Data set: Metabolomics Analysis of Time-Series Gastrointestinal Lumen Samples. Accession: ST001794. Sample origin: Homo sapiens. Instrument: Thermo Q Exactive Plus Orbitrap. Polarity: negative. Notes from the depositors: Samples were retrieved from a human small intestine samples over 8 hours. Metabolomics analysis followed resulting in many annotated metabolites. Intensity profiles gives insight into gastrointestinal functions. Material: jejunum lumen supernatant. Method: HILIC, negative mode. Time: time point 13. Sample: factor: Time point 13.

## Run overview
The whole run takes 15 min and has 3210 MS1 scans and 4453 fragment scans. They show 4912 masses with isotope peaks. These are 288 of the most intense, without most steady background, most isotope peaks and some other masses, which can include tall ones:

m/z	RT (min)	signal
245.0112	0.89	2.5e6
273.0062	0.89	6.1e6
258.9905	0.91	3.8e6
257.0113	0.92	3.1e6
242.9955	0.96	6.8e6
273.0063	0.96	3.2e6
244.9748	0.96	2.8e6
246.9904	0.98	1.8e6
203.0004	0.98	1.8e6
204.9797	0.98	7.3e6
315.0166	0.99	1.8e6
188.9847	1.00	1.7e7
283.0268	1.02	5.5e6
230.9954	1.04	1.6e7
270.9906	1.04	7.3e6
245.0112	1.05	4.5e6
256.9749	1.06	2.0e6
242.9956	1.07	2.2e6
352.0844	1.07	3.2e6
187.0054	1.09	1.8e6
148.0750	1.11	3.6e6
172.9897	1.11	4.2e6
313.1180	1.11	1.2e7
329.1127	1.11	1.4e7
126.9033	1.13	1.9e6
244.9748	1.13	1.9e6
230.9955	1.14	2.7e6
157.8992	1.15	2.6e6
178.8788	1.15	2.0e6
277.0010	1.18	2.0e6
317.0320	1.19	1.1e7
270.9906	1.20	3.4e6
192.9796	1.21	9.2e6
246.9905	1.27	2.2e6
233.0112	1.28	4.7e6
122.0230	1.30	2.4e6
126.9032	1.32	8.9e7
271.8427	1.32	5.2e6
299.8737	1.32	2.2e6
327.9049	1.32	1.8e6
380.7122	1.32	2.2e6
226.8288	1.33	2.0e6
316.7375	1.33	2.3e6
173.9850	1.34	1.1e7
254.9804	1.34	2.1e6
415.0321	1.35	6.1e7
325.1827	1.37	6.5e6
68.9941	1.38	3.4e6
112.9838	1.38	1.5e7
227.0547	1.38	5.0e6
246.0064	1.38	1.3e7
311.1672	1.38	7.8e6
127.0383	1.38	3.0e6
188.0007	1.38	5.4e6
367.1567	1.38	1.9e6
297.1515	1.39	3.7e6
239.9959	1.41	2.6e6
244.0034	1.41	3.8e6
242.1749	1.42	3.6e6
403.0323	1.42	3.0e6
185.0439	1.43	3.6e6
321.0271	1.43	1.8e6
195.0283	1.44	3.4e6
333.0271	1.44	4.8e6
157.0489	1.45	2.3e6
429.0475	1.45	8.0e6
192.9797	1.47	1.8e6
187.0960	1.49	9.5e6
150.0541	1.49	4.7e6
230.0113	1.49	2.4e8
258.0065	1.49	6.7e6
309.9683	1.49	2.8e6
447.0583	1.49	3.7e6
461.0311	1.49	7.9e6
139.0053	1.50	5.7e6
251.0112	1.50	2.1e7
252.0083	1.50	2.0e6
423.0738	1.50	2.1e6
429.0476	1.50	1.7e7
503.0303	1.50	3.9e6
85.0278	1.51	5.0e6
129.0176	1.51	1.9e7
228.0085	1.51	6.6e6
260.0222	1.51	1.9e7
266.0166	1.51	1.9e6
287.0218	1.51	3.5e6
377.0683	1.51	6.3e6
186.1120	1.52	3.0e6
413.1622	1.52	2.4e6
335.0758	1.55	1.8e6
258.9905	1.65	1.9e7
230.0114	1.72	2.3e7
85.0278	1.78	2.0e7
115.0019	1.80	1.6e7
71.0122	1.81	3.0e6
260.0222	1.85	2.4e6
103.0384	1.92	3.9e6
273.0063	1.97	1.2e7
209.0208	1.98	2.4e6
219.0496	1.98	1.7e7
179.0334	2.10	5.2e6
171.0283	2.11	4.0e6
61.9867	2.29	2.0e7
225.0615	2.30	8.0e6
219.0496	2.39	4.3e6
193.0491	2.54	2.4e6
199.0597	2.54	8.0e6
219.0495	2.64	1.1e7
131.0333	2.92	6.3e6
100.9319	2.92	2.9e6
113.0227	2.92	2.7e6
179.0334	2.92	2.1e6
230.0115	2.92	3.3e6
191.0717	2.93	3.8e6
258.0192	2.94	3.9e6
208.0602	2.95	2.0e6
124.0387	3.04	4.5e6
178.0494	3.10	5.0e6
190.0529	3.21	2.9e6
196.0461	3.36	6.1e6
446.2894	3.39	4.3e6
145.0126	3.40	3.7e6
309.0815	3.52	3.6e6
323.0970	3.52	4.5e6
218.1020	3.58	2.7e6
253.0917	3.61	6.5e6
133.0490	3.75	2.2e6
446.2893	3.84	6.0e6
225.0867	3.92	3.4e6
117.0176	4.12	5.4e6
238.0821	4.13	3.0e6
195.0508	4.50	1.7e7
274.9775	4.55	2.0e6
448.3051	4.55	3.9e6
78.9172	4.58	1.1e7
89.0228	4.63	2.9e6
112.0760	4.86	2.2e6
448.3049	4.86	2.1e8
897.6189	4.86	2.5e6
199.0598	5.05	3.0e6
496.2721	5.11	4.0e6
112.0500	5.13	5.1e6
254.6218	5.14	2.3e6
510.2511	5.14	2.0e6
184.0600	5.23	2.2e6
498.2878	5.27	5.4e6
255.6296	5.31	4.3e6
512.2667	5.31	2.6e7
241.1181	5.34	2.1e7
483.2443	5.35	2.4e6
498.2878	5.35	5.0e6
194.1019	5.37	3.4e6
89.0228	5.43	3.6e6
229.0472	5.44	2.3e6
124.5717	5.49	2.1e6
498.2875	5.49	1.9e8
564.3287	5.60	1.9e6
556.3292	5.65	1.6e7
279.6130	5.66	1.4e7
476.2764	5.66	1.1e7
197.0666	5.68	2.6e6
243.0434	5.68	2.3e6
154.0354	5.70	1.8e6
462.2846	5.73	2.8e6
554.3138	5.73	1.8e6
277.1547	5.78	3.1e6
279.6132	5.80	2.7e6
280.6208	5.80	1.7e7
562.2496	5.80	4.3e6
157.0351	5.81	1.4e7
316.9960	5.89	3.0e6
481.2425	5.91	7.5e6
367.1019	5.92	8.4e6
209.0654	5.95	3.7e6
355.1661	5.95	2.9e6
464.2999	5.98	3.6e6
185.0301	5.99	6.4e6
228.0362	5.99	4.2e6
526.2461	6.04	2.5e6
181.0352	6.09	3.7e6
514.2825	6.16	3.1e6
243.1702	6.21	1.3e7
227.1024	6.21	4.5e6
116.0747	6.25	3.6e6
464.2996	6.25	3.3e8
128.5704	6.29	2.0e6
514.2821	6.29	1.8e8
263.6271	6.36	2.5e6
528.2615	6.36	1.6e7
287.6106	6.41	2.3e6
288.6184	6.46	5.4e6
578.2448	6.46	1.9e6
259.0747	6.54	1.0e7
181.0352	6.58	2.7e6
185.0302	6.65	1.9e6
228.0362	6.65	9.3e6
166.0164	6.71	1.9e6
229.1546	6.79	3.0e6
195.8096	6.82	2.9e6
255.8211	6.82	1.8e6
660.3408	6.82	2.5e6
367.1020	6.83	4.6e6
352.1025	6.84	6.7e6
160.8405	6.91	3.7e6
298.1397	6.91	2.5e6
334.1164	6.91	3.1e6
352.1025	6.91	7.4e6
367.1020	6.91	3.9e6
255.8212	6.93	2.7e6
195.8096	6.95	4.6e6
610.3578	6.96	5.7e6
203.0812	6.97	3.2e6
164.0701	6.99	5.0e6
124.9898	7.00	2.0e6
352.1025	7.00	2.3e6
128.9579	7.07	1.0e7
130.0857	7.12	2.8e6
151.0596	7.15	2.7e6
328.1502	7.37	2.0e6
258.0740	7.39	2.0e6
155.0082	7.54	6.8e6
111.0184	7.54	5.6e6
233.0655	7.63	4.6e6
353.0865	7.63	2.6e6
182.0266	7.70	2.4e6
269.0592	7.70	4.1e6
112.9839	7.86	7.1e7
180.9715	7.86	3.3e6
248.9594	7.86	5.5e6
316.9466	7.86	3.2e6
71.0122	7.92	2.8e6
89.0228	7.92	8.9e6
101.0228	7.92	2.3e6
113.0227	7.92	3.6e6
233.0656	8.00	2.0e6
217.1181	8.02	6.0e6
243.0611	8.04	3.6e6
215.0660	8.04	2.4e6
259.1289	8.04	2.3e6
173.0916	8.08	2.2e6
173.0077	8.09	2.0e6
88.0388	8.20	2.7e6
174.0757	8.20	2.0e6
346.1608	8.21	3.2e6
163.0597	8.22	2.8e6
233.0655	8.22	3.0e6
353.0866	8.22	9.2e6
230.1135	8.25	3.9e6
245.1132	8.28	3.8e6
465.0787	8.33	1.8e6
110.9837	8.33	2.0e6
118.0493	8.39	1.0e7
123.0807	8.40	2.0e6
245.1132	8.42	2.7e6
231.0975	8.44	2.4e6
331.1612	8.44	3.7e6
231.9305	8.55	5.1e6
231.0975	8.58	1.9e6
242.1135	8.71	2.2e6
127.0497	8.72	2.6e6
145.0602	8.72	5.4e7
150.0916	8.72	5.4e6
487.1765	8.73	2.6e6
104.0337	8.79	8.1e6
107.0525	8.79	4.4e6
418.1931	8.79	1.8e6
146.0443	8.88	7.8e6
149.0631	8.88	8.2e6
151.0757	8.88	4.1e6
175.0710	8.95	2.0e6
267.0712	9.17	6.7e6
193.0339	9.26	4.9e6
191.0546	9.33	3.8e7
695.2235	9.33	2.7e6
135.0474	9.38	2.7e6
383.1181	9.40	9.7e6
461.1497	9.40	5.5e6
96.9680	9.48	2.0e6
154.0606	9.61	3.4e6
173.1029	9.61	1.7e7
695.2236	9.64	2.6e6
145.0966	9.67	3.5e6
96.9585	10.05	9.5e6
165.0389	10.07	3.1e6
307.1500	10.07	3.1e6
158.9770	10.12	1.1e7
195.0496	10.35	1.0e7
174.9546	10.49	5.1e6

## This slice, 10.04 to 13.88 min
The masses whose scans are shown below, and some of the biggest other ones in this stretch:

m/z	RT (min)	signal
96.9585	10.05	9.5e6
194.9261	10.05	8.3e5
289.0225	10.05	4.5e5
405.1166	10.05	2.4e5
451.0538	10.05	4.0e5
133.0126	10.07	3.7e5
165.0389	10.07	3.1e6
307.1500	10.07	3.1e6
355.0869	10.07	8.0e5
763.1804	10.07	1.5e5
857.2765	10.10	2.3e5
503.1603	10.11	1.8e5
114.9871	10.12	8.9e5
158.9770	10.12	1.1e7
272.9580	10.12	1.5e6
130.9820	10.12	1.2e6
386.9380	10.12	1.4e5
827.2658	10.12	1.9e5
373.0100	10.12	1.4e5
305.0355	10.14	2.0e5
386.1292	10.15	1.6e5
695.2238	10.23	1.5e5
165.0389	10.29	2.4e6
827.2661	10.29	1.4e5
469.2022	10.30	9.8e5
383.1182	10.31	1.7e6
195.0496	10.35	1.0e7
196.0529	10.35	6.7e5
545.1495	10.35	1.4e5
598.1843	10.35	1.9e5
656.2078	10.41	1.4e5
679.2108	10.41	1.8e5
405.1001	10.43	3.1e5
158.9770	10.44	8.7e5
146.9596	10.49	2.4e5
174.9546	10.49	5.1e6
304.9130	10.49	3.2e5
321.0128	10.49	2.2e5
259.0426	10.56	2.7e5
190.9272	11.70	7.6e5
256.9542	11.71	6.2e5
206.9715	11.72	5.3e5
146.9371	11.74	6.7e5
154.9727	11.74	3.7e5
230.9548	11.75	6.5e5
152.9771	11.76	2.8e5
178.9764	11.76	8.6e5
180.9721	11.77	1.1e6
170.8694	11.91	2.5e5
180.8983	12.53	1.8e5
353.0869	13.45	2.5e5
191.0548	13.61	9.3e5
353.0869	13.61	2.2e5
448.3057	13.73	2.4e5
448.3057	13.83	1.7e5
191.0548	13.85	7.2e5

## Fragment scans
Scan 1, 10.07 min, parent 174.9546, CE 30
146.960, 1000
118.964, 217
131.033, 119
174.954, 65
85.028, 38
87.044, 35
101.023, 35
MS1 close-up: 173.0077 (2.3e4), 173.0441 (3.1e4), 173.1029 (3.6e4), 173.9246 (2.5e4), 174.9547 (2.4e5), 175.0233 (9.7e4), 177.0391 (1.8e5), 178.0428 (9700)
Reads as inorganic or metal-containing ion. A better scan would help confirm this.

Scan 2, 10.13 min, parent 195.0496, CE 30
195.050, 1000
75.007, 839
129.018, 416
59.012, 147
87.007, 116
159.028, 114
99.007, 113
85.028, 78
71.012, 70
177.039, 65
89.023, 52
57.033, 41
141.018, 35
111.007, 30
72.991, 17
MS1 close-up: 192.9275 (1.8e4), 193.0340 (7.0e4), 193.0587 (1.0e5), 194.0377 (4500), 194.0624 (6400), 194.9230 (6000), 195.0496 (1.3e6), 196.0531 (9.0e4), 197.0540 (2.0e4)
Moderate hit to Gluconic acid, O=C(O)C(O)C(O)C(O)C(O)CO; C6H12O7 as [M-H]-. The formula is firmer than the structure.

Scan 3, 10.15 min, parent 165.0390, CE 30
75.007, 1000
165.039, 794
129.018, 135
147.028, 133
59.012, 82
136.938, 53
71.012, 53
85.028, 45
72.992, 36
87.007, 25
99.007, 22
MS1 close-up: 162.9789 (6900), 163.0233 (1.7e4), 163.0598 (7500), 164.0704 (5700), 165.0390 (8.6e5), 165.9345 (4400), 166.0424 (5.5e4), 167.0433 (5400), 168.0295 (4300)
Mass differences fit H2O to 147.028, 2 H2O to 129.018. [M-H]- of C5H10O6, probably Xylonic acid, O=C(O)C(O)C(O)C(O)CO. Likely class: Organooxygen compounds.
Possible structures for C5H10O6 [M-H]- (probability): Xylonic acid, O=C(O)C(O)C(O)C(O)CO: 0.78 | other: 0.22

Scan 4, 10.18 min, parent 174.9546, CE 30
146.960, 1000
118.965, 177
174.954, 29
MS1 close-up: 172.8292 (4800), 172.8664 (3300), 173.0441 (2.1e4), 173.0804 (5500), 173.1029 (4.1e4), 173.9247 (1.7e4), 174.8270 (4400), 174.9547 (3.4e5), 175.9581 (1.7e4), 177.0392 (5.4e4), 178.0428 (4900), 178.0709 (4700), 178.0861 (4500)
Reads as inorganic or metal-containing ion. A better scan would help confirm this.

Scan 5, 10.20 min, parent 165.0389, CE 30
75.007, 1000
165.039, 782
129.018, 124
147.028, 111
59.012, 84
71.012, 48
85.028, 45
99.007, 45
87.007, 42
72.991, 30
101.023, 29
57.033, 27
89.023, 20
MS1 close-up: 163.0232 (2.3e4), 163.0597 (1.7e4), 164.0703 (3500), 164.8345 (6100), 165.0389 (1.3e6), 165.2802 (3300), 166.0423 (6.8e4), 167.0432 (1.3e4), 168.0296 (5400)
Mass differences fit H2O to 147.028, 2 H2O to 129.018. [M-H]- of C5H10O6, probably Xylonic acid, O=C(O)C(O)C(O)C(O)CO.
Possible structures for C5H10O6 [M-H]- (probability): Xylonic acid, O=C(O)C(O)C(O)C(O)CO: 0.78 | other: 0.22

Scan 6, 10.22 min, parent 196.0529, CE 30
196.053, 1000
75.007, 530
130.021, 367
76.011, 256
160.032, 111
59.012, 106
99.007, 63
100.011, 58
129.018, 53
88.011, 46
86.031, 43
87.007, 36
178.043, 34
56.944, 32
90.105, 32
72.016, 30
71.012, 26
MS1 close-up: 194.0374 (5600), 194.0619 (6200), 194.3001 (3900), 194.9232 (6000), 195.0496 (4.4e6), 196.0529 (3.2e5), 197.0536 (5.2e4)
Mass differences fit 2 H2O to 160.032. Ion formula C6H11O7-; adduct and structure open. What was isolated is the M+1 isotope of that ion.

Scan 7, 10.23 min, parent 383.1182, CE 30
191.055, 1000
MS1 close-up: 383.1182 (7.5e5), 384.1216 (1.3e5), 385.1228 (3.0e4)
Best ion formula, uncertain: C14H23O12-.

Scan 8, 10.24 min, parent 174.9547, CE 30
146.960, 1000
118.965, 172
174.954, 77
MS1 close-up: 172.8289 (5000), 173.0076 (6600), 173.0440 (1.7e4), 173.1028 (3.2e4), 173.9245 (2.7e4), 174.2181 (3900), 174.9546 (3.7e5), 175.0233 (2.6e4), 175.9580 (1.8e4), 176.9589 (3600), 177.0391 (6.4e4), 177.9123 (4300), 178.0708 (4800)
Reads as inorganic or metal-containing ion. A better scan would help confirm this.

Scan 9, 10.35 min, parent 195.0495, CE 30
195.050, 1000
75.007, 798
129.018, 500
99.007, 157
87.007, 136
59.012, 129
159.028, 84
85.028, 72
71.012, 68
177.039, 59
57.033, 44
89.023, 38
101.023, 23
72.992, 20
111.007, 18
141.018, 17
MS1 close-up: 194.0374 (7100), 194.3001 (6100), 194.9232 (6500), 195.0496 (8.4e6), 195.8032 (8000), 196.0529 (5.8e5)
[M-H]- of C6H12O7. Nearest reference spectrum Gluconic acid, O=C(O)C(O)C(O)C(O)C(O)CO; the fit is partial, so an isomer is as likely.

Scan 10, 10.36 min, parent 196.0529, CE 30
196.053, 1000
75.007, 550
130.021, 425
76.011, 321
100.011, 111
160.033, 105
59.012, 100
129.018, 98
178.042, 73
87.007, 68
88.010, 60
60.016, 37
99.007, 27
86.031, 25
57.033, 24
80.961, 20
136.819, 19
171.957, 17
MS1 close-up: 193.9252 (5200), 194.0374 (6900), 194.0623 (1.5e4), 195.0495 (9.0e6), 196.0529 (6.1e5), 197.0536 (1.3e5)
Mass differences fit H2O to 178.042. Ion formula C6H11O7-; adduct and structure open. What was isolated is the M+1 isotope of that ion.

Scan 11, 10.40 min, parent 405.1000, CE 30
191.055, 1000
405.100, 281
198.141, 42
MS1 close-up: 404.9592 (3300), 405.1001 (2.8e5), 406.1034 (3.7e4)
Best ion formula, uncertain: C14H22NaO12-. Another ion of the same compound would help confirm this.

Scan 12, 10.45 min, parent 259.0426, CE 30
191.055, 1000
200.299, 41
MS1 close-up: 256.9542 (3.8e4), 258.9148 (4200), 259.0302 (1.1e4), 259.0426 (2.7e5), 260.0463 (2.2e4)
[M-H+HCOONa]- of C7H12O6; best candidate, uncertain: Quinic acid, O=C(O)C1(O)CC(O)C(O)C(O)C1. Likely class: Organooxygen compounds. Another ion of the same compound would help confirm this.

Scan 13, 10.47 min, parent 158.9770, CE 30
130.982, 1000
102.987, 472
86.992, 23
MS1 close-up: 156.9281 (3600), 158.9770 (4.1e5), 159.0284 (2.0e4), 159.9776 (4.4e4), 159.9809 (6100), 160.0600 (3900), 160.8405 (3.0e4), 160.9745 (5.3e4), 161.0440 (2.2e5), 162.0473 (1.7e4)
Likely magnesium adduct ion: MgC3H3O6-.

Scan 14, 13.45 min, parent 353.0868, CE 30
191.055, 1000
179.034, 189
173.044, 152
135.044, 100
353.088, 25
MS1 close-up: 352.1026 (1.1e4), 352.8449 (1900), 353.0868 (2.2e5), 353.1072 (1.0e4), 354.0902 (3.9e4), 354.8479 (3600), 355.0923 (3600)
[M-H]- of C16H18O9, probably Chlorogenic Acid, O=C(C=Cc1ccc(O)c(O)c1)OC1CC(O)(C(=O)O)CC(O)C1O. Likely class: Cinnamic acids and derivatives.
Possible structures for C16H18O9 [M-H]- (probability): Chlorogenic Acid, O=C(C=Cc1ccc(O)c(O)c1)OC1CC(O)(C(=O)O)CC(O)C1O: 0.84 | Cryptochlorogenic acid, O=C(C=Cc1ccc(O)c(O)c1)OC1C(O)CC(O)(C(=O)O)CC1O: 0.04 | other: 0.12

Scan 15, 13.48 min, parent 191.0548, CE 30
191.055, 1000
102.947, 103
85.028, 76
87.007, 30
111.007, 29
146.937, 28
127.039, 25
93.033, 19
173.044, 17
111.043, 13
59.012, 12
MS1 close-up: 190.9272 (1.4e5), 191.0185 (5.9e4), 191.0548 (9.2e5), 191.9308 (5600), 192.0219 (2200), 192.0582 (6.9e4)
Mass differences fit H2O to 173.044, CH2O2 + H2O to 127.039, C5H8O4 to 59.012. Ion formula C7H11O6-; adduct and structure open. Likely class: Organooxygen compounds. May be an in-source fragment.

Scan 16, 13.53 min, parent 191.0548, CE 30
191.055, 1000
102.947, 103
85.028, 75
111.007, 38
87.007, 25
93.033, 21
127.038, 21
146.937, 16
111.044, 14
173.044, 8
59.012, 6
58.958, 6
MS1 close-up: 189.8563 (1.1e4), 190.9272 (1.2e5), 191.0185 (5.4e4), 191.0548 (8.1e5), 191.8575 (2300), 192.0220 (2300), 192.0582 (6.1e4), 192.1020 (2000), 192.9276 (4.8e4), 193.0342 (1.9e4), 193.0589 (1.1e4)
Mass differences fit CH2O2 + H2O to 127.038. Ion formula C7H11O6-; adduct and structure open. Likely class: Organooxygen compounds. May be an in-source fragment.

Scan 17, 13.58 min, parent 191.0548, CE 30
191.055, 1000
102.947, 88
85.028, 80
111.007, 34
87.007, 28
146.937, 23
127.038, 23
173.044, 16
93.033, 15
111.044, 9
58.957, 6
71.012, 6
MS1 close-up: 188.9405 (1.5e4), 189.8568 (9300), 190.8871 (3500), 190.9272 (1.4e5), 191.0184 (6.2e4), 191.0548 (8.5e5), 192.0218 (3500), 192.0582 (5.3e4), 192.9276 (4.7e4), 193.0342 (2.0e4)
Mass differences fit H2O to 173.044, CH2O2 + H2O to 127.038. Ion formula C7H11O6-; adduct and structure open.

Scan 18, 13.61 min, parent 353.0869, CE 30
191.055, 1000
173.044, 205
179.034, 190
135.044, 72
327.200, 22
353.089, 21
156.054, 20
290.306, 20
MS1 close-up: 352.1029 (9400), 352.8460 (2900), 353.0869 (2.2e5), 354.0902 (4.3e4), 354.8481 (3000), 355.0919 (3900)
[M-H]- of C16H18O9, probably Chlorogenic Acid, O=C(C=Cc1ccc(O)c(O)c1)OC1CC(O)(C(=O)O)CC(O)C1O.
Possible structures for C16H18O9 [M-H]- (probability): Chlorogenic Acid, O=C(C=Cc1ccc(O)c(O)c1)OC1CC(O)(C(=O)O)CC(O)C1O: 0.87 | other: 0.13

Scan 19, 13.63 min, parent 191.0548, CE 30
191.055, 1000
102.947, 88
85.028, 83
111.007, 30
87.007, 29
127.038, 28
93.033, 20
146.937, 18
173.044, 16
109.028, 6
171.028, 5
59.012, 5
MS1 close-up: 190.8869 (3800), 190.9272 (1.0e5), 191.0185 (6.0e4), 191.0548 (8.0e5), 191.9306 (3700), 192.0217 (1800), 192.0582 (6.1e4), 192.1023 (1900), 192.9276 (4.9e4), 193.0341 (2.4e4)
Mass differences fit H2O to 173.044, CH2O2 + H2O to 127.038. Ion formula C7H11O6-; adduct and structure open. Likely class: Organooxygen compounds.

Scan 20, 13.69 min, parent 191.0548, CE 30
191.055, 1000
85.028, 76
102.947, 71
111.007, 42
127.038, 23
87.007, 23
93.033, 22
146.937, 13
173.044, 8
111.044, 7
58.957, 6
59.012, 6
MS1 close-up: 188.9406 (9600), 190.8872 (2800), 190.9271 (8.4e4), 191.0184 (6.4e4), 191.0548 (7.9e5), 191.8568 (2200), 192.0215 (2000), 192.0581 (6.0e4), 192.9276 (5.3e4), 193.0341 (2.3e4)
Mass differences fit H2O to 173.044, CH2O2 + H2O to 127.038. [M-H]- of C7H12O6, probably Quinic acid, O=C(O)C1(O)CC(O)C(O)C(O)C1.
Possible structures for C7H12O6 [M-H]- (probability): Quinic acid, O=C(O)C1(O)CC(O)C(O)C(O)C1: 0.90 | other: 0.10

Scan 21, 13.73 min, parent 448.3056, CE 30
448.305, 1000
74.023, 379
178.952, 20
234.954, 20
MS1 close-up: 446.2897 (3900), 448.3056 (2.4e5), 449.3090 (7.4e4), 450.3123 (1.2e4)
Ion formula C26H42NO5-; adduct and structure open.

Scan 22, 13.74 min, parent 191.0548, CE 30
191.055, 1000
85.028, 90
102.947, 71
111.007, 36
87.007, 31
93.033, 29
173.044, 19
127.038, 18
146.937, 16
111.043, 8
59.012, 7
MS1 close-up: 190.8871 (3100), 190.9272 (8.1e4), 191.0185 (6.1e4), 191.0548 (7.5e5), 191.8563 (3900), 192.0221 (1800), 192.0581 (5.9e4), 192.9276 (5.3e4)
Mass differences fit H2O to 173.044, CH2O2 + H2O to 127.038. [M-H]- of C7H12O6, probably Quinic acid, O=C(O)C1(O)CC(O)C(O)C(O)C1.
Possible structures for C7H12O6 [M-H]- (probability): Quinic acid, O=C(O)C1(O)CC(O)C(O)C(O)C1: 0.89 | other: 0.11

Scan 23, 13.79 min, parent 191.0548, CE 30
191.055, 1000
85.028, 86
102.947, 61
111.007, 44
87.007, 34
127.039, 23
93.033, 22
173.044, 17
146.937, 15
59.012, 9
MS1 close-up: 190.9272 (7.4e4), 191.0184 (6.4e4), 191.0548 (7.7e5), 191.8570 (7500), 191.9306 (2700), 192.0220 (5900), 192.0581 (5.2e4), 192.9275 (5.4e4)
Mass differences fit H2O to 173.044, CH2O2 + H2O to 127.039, C5H8O4 to 59.012. [M-H]- of C7H12O6, probably Quinic acid, O=C(O)C1(O)CC(O)C(O)C(O)C1.
Possible structures for C7H12O6 [M-H]- (probability): Quinic acid, O=C(O)C1(O)CC(O)C(O)C(O)C1: 0.89 | other: 0.11

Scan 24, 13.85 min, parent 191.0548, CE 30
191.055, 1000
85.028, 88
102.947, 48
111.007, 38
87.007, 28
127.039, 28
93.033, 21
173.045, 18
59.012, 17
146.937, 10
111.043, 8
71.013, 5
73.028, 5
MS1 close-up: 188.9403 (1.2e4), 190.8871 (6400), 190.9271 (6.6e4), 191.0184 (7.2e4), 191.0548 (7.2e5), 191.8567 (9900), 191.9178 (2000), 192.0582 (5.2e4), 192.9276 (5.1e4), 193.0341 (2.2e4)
Mass differences fit CH2O2 + H2O to 127.039, C5H8O4 to 59.012. [M-H]- of C7H12O6, probably Quinic acid, O=C(O)C1(O)CC(O)C(O)C(O)C1.
Possible structures for C7H12O6 [M-H]- (probability): Quinic acid, O=C(O)C1(O)CC(O)C(O)C(O)C1: 0.88 | other: 0.12

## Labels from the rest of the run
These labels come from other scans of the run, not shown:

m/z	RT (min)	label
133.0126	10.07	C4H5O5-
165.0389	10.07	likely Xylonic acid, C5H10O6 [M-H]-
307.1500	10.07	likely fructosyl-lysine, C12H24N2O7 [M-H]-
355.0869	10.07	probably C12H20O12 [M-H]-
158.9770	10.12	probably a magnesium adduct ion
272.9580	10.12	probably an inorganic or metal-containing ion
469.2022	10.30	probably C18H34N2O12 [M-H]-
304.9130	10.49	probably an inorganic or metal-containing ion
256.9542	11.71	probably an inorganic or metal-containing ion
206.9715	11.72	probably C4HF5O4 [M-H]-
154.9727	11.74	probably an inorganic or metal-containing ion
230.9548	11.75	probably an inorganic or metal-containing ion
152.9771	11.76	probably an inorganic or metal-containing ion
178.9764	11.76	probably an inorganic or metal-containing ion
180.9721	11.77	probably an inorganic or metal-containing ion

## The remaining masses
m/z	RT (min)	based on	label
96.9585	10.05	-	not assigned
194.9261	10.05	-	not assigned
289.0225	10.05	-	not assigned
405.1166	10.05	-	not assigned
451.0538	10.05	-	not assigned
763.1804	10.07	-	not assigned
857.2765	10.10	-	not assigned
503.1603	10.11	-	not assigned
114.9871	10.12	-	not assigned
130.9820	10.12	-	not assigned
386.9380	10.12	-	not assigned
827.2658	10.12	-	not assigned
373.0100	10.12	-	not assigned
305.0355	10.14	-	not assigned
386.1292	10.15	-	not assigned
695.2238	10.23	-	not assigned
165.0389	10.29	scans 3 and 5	likely Xylonic acid, C5H10O6 [M-H]-
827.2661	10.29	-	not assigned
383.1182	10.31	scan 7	tentatively C14H23O12-
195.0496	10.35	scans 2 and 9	tentatively Gluconic acid or an isomer, C6H12O7 [M-H]-
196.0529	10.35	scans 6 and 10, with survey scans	probably an isotope peak of 195.0496
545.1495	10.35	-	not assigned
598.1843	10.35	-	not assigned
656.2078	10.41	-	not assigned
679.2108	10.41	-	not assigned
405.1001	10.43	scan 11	tentatively C14H22NaO12-
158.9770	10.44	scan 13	probably a magnesium adduct ion
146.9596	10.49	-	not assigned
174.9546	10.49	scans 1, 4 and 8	probably an inorganic or metal-containing ion
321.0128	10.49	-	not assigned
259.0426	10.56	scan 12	tentatively Quinic acid, C7H12O6 [M-H+HCOONa]-
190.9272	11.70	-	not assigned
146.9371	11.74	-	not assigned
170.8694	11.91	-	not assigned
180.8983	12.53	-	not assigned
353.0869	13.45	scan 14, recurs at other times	likely Chlorogenic Acid, C16H18O9 [M-H]- (perhaps background, or a peak's tail)
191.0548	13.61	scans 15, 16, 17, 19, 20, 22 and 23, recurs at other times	likely Quinic acid, C7H12O6 [M-H]- (perhaps background, or a peak's tail)
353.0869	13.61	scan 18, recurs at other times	likely Chlorogenic Acid, C16H18O9 [M-H]- (perhaps background, or a peak's tail)
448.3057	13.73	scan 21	C26H42NO5-
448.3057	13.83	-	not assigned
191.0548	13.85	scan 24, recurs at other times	likely Quinic acid, C7H12O6 [M-H]- (perhaps background, or a peak's tail)